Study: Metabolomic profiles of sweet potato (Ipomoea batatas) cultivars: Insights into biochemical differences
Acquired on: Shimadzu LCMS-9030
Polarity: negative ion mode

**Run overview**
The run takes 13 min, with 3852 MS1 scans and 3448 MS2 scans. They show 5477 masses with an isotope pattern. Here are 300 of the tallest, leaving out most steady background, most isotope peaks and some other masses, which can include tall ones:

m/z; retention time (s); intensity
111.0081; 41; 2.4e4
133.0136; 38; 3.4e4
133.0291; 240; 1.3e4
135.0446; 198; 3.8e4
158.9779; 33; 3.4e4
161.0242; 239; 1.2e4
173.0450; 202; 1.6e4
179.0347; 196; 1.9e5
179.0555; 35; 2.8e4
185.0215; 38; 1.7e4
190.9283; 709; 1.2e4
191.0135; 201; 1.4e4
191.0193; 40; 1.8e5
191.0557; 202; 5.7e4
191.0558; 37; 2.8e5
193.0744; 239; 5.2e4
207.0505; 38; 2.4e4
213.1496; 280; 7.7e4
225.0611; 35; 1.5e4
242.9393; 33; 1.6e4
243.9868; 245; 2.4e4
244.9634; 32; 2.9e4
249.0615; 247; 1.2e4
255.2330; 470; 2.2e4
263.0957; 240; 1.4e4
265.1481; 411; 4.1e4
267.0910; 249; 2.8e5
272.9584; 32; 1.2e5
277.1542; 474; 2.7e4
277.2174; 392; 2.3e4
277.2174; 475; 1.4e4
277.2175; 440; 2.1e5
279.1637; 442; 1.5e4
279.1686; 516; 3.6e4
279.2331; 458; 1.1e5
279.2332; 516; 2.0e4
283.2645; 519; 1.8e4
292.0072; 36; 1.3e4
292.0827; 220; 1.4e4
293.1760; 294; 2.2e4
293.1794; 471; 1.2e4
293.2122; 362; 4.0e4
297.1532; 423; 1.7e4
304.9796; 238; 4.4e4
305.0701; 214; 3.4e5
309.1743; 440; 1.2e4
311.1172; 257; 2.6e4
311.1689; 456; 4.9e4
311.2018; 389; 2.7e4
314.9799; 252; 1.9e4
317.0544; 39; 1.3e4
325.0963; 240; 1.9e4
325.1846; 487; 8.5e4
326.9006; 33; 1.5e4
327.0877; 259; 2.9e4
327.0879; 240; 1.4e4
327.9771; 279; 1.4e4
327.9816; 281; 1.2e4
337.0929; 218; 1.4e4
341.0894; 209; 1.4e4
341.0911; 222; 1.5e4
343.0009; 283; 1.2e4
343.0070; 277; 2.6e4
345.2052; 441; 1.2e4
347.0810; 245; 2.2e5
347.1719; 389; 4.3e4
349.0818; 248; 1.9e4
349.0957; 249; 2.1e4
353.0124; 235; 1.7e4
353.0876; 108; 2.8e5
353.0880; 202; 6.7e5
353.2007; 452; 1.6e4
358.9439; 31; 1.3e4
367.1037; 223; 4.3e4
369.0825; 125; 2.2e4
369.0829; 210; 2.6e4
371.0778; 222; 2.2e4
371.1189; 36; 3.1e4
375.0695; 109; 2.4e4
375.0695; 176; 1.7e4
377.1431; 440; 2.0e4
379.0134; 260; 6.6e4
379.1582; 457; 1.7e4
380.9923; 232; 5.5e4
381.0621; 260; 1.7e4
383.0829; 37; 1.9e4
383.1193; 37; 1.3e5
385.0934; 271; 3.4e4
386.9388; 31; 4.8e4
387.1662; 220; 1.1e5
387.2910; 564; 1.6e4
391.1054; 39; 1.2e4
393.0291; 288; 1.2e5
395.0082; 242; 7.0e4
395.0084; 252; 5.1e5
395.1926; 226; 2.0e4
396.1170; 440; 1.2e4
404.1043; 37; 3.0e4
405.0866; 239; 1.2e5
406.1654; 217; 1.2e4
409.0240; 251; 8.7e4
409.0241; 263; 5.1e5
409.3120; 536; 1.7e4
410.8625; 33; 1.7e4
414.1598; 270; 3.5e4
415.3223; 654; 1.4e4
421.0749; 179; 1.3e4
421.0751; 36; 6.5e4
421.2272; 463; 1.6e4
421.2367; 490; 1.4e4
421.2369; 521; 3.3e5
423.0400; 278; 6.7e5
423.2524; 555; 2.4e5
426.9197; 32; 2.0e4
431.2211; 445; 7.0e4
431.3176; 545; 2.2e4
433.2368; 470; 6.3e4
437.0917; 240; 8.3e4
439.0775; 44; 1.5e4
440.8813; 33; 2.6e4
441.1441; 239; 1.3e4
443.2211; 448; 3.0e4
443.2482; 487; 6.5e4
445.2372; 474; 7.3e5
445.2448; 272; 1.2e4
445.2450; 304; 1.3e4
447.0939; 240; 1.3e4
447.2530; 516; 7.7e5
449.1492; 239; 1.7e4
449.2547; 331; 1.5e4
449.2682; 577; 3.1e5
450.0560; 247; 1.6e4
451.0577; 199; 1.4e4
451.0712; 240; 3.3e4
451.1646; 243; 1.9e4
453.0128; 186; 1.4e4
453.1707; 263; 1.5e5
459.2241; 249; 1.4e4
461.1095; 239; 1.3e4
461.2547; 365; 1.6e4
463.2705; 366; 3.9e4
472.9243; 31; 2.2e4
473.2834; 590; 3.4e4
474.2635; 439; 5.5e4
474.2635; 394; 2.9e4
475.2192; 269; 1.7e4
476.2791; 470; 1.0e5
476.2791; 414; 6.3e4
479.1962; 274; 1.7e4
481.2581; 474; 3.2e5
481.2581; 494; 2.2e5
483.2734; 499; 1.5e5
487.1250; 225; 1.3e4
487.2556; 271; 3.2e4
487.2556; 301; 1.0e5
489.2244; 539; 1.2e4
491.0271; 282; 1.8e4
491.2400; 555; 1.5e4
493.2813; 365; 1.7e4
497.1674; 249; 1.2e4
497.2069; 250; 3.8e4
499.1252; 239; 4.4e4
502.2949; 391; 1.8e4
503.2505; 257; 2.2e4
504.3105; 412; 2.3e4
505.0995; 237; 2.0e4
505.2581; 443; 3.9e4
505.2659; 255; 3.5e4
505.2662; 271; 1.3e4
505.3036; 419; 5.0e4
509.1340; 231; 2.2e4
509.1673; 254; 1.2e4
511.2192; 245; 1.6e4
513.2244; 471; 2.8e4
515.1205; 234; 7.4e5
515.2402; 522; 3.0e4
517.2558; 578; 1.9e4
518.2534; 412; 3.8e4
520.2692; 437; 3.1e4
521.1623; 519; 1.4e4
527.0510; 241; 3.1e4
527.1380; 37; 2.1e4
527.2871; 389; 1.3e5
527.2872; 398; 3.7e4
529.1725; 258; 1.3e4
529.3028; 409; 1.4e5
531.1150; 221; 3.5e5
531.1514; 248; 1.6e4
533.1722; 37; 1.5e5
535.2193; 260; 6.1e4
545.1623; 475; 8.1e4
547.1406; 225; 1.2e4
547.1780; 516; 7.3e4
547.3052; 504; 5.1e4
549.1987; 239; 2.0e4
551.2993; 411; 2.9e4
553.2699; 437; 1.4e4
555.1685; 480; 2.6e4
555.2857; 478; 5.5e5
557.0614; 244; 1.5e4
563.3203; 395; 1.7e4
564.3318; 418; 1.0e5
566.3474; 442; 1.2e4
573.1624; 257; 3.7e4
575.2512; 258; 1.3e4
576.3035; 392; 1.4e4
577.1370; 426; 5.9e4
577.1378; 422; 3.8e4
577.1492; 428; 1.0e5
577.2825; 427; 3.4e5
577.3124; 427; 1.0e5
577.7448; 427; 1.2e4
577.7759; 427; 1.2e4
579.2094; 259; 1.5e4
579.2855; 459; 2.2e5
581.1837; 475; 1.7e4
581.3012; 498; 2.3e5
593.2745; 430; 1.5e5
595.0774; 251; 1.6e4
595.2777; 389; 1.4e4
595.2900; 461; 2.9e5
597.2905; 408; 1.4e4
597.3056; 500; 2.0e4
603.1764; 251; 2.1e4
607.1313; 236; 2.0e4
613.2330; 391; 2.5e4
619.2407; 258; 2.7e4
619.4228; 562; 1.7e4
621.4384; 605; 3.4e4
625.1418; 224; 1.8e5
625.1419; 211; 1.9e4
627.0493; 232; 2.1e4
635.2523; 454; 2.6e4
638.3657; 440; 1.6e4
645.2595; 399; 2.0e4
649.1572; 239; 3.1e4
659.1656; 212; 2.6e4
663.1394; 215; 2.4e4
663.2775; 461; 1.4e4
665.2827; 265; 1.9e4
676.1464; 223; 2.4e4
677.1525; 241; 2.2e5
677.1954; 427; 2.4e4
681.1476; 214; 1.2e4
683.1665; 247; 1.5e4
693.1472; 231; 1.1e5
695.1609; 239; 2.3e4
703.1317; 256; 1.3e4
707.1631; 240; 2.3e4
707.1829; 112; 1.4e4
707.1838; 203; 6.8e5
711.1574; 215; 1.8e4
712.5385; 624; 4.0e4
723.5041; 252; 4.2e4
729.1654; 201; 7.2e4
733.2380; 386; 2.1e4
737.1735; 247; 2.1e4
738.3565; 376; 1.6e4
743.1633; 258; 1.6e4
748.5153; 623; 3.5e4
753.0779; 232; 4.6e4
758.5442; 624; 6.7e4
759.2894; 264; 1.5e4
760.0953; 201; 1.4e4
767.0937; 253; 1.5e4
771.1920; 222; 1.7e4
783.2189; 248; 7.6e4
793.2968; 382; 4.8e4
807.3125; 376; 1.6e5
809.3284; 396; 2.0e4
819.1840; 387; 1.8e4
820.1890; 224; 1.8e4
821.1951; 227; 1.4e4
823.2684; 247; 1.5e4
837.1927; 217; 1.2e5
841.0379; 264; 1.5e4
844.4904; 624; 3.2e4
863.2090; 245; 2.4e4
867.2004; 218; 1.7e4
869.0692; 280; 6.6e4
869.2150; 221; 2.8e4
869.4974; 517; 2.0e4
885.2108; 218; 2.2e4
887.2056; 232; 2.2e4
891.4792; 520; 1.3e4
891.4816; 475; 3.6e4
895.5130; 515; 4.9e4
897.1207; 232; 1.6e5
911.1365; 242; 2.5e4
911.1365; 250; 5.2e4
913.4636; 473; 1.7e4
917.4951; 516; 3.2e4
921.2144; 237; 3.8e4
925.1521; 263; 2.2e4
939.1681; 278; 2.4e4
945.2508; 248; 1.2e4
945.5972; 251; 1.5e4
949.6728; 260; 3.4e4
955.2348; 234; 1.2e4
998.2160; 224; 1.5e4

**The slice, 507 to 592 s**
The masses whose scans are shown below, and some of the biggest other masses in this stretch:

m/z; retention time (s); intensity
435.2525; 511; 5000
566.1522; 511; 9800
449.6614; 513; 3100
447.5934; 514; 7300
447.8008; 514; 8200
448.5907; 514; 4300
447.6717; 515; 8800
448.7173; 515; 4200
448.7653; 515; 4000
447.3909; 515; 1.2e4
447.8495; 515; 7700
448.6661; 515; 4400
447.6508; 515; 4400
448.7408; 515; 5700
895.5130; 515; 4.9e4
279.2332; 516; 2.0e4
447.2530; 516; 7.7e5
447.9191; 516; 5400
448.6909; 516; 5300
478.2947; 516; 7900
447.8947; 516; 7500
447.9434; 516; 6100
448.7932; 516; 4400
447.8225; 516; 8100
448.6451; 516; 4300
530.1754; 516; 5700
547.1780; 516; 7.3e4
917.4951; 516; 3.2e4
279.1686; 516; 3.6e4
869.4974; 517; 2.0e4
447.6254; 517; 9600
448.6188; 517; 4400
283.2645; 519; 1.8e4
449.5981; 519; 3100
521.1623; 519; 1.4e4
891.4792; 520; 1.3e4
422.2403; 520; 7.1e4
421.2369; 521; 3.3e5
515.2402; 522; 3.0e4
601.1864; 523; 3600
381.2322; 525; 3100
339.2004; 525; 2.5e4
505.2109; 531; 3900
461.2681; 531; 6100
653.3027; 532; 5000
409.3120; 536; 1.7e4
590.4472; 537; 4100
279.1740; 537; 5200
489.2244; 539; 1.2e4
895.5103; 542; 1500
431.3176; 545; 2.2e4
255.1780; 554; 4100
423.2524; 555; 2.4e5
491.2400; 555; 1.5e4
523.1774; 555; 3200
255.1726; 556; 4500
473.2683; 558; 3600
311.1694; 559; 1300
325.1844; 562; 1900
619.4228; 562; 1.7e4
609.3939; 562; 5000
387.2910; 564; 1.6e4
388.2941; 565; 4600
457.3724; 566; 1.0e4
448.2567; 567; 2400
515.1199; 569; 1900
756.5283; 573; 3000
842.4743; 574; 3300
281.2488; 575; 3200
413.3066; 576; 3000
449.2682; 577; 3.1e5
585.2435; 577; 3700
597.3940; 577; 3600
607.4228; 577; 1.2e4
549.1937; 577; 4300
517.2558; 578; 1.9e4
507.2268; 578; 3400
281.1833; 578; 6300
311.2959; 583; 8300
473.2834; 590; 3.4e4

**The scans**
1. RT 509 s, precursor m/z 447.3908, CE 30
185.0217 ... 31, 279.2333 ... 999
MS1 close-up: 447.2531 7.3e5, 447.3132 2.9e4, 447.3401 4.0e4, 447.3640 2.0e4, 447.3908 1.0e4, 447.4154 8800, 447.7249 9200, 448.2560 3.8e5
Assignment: Likely multiply charged ion. This ion alone may not settle the call. Estimated probability 0.90. The spectrum may be mixed.

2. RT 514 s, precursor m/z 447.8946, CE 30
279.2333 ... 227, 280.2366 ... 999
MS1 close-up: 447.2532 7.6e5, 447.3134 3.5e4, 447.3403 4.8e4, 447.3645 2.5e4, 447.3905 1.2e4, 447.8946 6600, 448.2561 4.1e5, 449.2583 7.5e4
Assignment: Likely multiply charged ion. This ion alone may not settle the call. Estimated probability 0.90. The spectrum may be mixed.

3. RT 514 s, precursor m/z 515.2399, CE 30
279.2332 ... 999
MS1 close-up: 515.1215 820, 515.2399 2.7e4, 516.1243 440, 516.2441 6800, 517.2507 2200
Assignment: Likely formula C22H41O7P ([M-H+HCOONa]-, ion C23H41NaO9P-). This ion alone may not settle the call. Estimated probability 0.75.

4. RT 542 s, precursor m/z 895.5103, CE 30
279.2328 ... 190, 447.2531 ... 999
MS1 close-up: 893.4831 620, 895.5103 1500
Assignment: Best ion formula, uncertain: C44H81O14P2-. Estimated probability 0.60.

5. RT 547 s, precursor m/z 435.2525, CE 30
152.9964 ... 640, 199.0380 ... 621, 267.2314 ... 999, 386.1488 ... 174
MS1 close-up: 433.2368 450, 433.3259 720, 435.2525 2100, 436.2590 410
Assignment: Fragments: 267.2314 C17H31O2-, 152.9964 C3H6O5P-. Probably LPA 18:1, C21H41O7P, as [M-H]-. Estimated probability 0.83.

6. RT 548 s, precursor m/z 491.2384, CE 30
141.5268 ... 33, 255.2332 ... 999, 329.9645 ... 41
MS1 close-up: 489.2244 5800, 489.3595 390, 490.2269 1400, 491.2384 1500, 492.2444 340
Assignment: Best ion formula, uncertain: C21H41NaO9P-. This ion alone may not settle the call. Estimated probability 0.85.

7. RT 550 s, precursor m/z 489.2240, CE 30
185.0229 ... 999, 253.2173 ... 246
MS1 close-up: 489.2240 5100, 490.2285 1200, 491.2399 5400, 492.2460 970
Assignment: Likely formula C20H39O7P ([M-H+HCOONa]-, ion C21H39NaO9P-). Estimated probability 0.82. Likely class: Glycerophospholipids. This ion alone may not settle the call.

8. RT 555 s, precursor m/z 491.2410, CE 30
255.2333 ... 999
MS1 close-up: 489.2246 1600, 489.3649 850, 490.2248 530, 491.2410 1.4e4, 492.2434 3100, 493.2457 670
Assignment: Best ion formula, uncertain: C21H41NaO9P-. This ion alone may not settle the call. Estimated probability 0.85.

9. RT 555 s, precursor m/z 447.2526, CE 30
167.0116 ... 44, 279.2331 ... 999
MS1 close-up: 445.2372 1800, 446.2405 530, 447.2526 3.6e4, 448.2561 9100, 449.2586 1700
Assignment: Assigned product ions: 279.2331 C18H31O2-, 167.0116 C4H8O5P-. Tentatively CCCCCC=CCC=CCCCCCCCC(=O)OCC(O)COP(=O)(O)OC or a related isomer (C22H41O7P, [M-H]-). Estimated probability 0.56. Likely class: Glycerophospholipids.

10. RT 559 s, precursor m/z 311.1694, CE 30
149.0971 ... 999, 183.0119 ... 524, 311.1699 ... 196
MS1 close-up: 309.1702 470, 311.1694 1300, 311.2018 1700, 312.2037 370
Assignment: Peaks explained: 183.0119 C8H7O3S-, 149.0971 C10H13O-. Best ion formula, uncertain: C17H27O3S-. Estimated probability 0.64. Likely class: Benzene and substituted derivatives. The spectrum may be mixed.

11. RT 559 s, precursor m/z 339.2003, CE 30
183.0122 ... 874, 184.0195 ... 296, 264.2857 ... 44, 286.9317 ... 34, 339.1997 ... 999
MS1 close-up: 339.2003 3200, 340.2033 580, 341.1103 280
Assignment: Best ion formula, uncertain: C19H31O3S-. Estimated probability 0.53.
Structure candidates for C19H32O3S [M-H]-, most likely first: 4-(5-methyldodecan-3-yl)benzenesulfonic acid, CCCCCCCC(C)CC(CC)c1ccc(S(=O)(=O)O)cc1, p=0.12 | 4-tridecan-3-ylbenzenesulfonic acid, CCCCCCCCCCC(CC)c1ccc(S(=O)(=O)O)cc1, p=0.04 | none of these, p=0.84

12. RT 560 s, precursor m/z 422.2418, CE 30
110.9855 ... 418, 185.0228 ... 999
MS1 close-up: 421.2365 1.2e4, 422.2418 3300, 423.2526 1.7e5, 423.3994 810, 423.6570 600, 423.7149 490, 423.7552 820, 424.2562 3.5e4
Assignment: Best ion formula, uncertain: C20H38O7P-. The selected precursor is its M+1 isotope peak. Estimated probability 0.68.

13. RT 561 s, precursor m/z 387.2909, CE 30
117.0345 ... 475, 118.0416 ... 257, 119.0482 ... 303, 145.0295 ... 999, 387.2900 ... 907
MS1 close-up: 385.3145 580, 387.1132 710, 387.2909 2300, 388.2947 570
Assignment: Assigned ions: 145.0295 C9H5O2-, 117.0345 C8H5O-. Likely Hexadecyl 3-(4-hydroxyphenyl)prop-2-enoate, CCCCCCCCCCCCCCCCOC(=O)C=Cc1ccc(O)cc1 or a close isomer (C25H40O3, [M-H]-). Estimated probability 0.73. Likely class: Cinnamic acids and derivatives.

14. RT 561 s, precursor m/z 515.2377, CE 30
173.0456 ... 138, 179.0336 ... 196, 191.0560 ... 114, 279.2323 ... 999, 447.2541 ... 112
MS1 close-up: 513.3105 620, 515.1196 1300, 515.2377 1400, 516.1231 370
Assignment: Best ion formula, uncertain: C23H41NaO9P-. This ion alone may not settle the call. Estimated probability 0.60.

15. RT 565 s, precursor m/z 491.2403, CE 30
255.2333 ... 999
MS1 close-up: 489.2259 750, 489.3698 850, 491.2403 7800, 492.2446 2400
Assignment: Best ion formula, uncertain: C21H41NaO9P-. This ion alone may not settle the call. Estimated probability 0.85.

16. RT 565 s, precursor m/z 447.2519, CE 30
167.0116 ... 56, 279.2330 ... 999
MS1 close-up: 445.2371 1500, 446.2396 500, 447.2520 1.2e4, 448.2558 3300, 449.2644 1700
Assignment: Tentatively CCCCCC=CCC=CCCCCCCCC(=O)OCC(O)COP(=O)(O)OC or a related isomer (C22H41O7P, [M-H]-). Estimated probability 0.56. Likely class: Glycerophospholipids.

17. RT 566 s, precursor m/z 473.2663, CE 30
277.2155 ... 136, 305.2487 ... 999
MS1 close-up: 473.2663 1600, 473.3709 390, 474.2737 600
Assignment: Likely formula C22H45O7P ([M+Na-2H]-, ion C22H43NaO7P-). This ion alone may not settle the call. Estimated probability 0.80.

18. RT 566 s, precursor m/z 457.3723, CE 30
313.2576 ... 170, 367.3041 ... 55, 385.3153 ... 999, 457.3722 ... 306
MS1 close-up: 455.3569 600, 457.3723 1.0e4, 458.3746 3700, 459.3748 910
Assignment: Ranked ion formulas (unconfirmed): C27H53O3S-, score 0.37.

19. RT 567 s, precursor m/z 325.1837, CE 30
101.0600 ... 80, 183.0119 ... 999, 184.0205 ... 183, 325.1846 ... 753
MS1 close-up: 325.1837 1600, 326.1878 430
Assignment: Fragments: 183.0119 C8H7O3S-, 101.0600 C5H9O2-. Tentatively Dodecylbenzenesulfonic acid, CCCCCCCCCCCCc1ccc(S(=O)(=O)O)cc1 or a related isomer (C18H30O3S, [M-H]-). Estimated probability 0.61. Likely class: Benzene and substituted derivatives.
Structure candidates for C18H30O3S [M-H]-, most likely first: Dodecylbenzenesulfonic acid, CCCCCCCCCCCCc1ccc(S(=O)(=O)O)cc1, p=0.47 | 4-dodecan-3-ylbenzenesulfonic acid, CCCCCCCCCC(CC)c1ccc(S(=O)(=O)O)cc1, p=0.06 | 2-dodecylbenzenesulfonic acid, CCCCCCCCCCCCc1ccccc1S(=O)(=O)O, p=0.04 | 4-(4,6,8-trimethylnonan-2-yl)benzenesulfonic acid, CC(C)CC(C)CC(C)CC(C)c1ccc(S(=O)(=O)O)cc1, p=0.03 | none of these, p=0.40

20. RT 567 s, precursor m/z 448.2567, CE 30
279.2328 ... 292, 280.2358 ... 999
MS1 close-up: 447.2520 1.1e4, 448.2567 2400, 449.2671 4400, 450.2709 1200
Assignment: The ion is C22H40O7P-. The selected precursor is its M+1 isotope peak.

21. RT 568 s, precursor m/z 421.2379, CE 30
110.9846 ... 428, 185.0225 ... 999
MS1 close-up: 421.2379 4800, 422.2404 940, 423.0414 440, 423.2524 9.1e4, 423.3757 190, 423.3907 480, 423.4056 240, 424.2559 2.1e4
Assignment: Fragment formulas: 185.0225 C4H10O6P-, 110.9846 CH4O4P-. Likely formula C20H39O7P ([M-H]-, ion C20H38O7P-). Estimated probability 0.83. Likely class: Glycerophospholipids.
Structure candidates for C20H39O7P [M-H]-, most likely first: CCCCCCC=CCCCCCCCC(=O)OCC(O)COP(=O)(O)OC (in silico), p=0.14 | none of these, p=0.86

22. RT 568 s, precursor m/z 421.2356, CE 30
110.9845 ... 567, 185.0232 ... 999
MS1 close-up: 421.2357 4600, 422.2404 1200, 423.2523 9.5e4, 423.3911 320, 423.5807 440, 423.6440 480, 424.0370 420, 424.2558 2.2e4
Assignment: Likely formula C20H39O7P ([M-H]-, ion C20H38O7P-).

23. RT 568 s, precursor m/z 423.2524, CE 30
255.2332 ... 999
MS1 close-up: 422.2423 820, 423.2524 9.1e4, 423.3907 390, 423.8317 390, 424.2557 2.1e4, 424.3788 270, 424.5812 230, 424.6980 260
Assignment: Tentatively CCCCCCCCCCCCCCCC(=O)OCC(O)COP(=O)(O)OC or a related isomer (C20H41O7P, [M-H]-). Estimated probability 0.55. Likely class: Glycerophospholipids.

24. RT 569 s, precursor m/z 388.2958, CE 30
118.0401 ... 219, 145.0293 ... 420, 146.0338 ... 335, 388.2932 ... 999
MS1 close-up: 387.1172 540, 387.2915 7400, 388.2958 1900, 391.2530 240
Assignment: Best ion formula, uncertain: C25H39O3-. The selected precursor is its M+1 isotope peak.

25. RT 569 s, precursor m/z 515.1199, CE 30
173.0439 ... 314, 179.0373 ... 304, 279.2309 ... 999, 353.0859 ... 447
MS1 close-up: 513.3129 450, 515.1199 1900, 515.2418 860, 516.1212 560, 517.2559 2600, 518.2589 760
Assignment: The ion is C25H23O12-. A better scan would help confirm this. Much of the strong signal is not assigned to this ion.

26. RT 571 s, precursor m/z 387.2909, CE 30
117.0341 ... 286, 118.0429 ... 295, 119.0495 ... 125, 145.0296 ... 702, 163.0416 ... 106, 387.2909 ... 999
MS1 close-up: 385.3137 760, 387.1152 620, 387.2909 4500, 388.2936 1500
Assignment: Likely Hexadecyl 3-(4-hydroxyphenyl)prop-2-enoate, CCCCCCCCCCCCCCCCOC(=O)C=Cc1ccc(O)cc1 or a close isomer (C25H40O3, [M-H]-). Estimated probability 0.73. Likely class: Cinnamic acids and derivatives.

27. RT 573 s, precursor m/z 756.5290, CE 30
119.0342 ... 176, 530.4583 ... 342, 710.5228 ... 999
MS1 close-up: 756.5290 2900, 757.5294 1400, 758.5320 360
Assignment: Precursor loses CH2O2 to 710.5228. Best ion formula, uncertain: C41H74NO11-. A better scan would help confirm this. Estimated probability 0.89.

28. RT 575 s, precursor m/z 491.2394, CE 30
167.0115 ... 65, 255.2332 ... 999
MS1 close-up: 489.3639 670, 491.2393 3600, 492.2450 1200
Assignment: Appears at about the same time as scan 23, and the two masses fit one molecule, C20H41O7P, as [M-H]- there and [M-H+HCOONa]- here. That would make the ion C21H41NaO9P-.

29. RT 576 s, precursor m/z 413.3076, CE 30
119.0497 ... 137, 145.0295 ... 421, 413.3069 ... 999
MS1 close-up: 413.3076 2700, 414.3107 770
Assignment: Likely formula C27H42O3 ([M-H]-, ion C27H41O3-). A better scan would help confirm this. Estimated probability 0.81.
Structure candidates for C27H42O3 [M-H]-, most likely first: [(Z)-octadec-9-enyl] (E)-3-(4-hydroxyphenyl)prop-2-enoate, CCCCCCCCC=CCCCCCCCCOC(=O)C=Cc1ccc(O)cc1, p=0.11 | none of these, p=0.89

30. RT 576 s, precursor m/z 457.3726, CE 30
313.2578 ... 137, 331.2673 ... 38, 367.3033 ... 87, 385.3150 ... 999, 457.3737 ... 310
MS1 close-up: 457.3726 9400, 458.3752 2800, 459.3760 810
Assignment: Ranked ion formulas (unconfirmed): C27H53O3S-, score 0.44.

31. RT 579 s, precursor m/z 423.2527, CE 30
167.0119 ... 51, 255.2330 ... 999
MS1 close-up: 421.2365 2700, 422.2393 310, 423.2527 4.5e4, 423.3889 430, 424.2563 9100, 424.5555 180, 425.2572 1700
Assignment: Peaks explained: 255.2330 C16H31O2-, 167.0119 C4H8O5P-. Tentatively CCCCCCCCCCCCCCCC(=O)OCC(O)COP(=O)(O)OC or a related isomer (C20H41O7P, [M-H]-). Estimated probability 0.55. Likely class: Glycerophospholipids.

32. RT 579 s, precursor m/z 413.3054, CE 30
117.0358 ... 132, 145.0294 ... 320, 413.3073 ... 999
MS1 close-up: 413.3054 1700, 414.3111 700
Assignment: Likely formula C27H42O3 ([M-H]-, ion C27H41O3-). Estimated probability 0.87. Likely class: Cinnamic acids and derivatives.
Structure candidates for C27H42O3 [M-H]-, most likely first: [(Z)-octadec-9-enyl] (E)-3-(4-hydroxyphenyl)prop-2-enoate, CCCCCCCCC=CCCCCCCCCOC(=O)C=Cc1ccc(O)cc1, p=0.13 | none of these, p=0.87

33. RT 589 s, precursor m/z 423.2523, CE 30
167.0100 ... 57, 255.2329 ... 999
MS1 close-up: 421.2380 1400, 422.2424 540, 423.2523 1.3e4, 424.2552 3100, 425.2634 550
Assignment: Tentatively CCCCCCCCCCCCCCCC(=O)OCC(O)COP(=O)(O)OC or a related isomer (C20H41O7P, [M-H]-). Estimated probability 0.56. Likely class: Glycerophospholipids.

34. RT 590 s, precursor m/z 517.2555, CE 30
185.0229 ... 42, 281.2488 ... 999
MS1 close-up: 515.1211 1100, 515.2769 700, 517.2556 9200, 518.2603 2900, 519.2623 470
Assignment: Likely formula C22H43O7P ([M-H+HCOONa]-, ion C23H43NaO9P-). Estimated probability 0.89. Likely class: Glycerophospholipids. This ion alone may not settle the call.

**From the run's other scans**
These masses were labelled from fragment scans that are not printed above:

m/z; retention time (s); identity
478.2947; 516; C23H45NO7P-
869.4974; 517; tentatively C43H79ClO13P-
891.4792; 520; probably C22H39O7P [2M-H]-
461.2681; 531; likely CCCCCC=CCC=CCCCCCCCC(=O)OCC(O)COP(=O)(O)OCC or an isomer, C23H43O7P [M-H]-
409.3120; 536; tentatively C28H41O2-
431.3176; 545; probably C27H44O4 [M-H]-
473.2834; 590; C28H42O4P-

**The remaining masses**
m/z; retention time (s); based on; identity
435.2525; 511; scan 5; likely LPA 18:1, C21H41O7P [M-H]-
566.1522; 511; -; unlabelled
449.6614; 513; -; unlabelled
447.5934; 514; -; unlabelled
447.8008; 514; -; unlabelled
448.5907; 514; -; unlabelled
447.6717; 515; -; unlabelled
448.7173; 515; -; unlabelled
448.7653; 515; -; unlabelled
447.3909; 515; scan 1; probably a multiply charged ion
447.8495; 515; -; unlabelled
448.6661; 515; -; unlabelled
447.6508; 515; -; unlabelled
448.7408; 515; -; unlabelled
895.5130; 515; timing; probably [2M-H]- of the molecule that gives 447.2530 (tentatively CCCCCC=CCC=CCCCCCCCC(=O)OCC(O)COP(=O)(O)OC or an isomer)
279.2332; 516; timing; probably an in-source fragment of the molecule that gives 447.2530 (tentatively CCCCCC=CCC=CCCCCCCCC(=O)OCC(O)COP(=O)(O)OC or an isomer)
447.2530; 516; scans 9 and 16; tentatively CCCCCC=CCC=CCCCCCCCC(=O)OCC(O)COP(=O)(O)OC or an isomer, C22H41O7P [M-H]-
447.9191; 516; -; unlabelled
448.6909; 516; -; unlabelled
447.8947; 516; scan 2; probably a multiply charged ion
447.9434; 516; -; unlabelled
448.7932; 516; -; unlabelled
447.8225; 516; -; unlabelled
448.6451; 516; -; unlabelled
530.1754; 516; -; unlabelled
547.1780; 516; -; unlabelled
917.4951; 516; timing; probably [2M+Na-2H]- of the molecule that gives 447.2530 (tentatively CCCCCC=CCC=CCCCCCCCC(=O)OCC(O)COP(=O)(O)OC or an isomer)
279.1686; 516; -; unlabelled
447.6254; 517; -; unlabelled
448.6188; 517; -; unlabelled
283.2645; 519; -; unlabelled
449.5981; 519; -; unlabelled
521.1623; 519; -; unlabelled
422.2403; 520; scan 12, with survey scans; probably an isotope peak of 421.2369
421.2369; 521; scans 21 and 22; probably C20H39O7P [M-H]-
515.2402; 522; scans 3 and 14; probably C22H41O7P [M-H+HCOONa]-
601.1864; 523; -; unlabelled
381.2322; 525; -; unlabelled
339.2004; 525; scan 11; tentatively C19H31O3S-
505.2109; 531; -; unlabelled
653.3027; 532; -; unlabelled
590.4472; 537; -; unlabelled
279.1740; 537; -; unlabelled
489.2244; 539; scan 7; probably C20H39O7P [M-H+HCOONa]-
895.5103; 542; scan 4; tentatively C44H81O14P2-
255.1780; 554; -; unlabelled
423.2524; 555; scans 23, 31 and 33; tentatively CCCCCCCCCCCCCCCC(=O)OCC(O)COP(=O)(O)OC or an isomer, C20H41O7P [M-H]-
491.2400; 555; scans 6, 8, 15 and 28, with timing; probably [M-H+HCOONa]- of the molecule that gives 423.2524 (tentatively CCCCCCCCCCCCCCCC(=O)OCC(O)COP(=O)(O)OC or an isomer)
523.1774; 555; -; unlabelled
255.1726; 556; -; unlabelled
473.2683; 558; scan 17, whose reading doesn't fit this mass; unlabelled
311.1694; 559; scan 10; tentatively C17H27O3S- (the spectrum may be mixed)
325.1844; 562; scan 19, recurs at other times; tentatively Dodecylbenzenesulfonic acid or an isomer, C18H30O3S [M-H]-, usually a lab contaminant (perhaps background, or a peak's tail)
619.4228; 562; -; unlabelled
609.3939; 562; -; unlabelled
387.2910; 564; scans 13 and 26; likely Hexadecyl 3-(4-hydroxyphenyl)prop-2-enoate or an isomer, C25H40O3 [M-H]-
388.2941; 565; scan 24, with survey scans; probably an isotope peak of 387.2910
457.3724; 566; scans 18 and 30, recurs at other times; unlabelled (perhaps background, or a peak's tail)
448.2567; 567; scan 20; perhaps an isotope peak of C22H40O7P-
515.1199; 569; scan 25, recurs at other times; probably C25H23O12- (the spectrum may be mixed) (perhaps background, or a peak's tail)
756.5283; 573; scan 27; tentatively C41H74NO11-
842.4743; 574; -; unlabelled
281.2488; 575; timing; probably an in-source fragment of the molecule that gives 517.2558 (C22H43O7P)
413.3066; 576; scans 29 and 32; probably C27H42O3 [M-H]-
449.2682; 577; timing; probably [M-H]- of the molecule that gives 517.2558 (C22H43O7P)
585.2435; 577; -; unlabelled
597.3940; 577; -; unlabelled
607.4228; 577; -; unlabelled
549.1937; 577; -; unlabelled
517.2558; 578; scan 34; probably C22H43O7P [M-H+HCOONa]-
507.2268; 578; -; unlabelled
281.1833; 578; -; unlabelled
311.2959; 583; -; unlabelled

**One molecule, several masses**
- At 516 s, 4 masses probably come from one molecule, tentatively CCCCCC=CCC=CCCCCCCCC(=O)OCC(O)COP(=O)(O)OC or an isomer (C22H41O7P): 447.2530 [M-H]-, 895.5130 [2M-H]-, 917.4951 [2M+Na-2H]- and 279.2332 fragment.
- At 555 s, 2 masses probably come from one molecule, tentatively CCCCCCCCCCCCCCCC(=O)OCC(O)COP(=O)(O)OC or an isomer (C20H41O7P): 423.2524 [M-H]- and 491.2400 [M-H+HCOONa]-.
- At 578 s, 3 masses probably come from one molecule, C22H43O7P: 517.2558 [M-H+HCOONa]-, 449.2682 [M-H]- and 281.2488 fragment.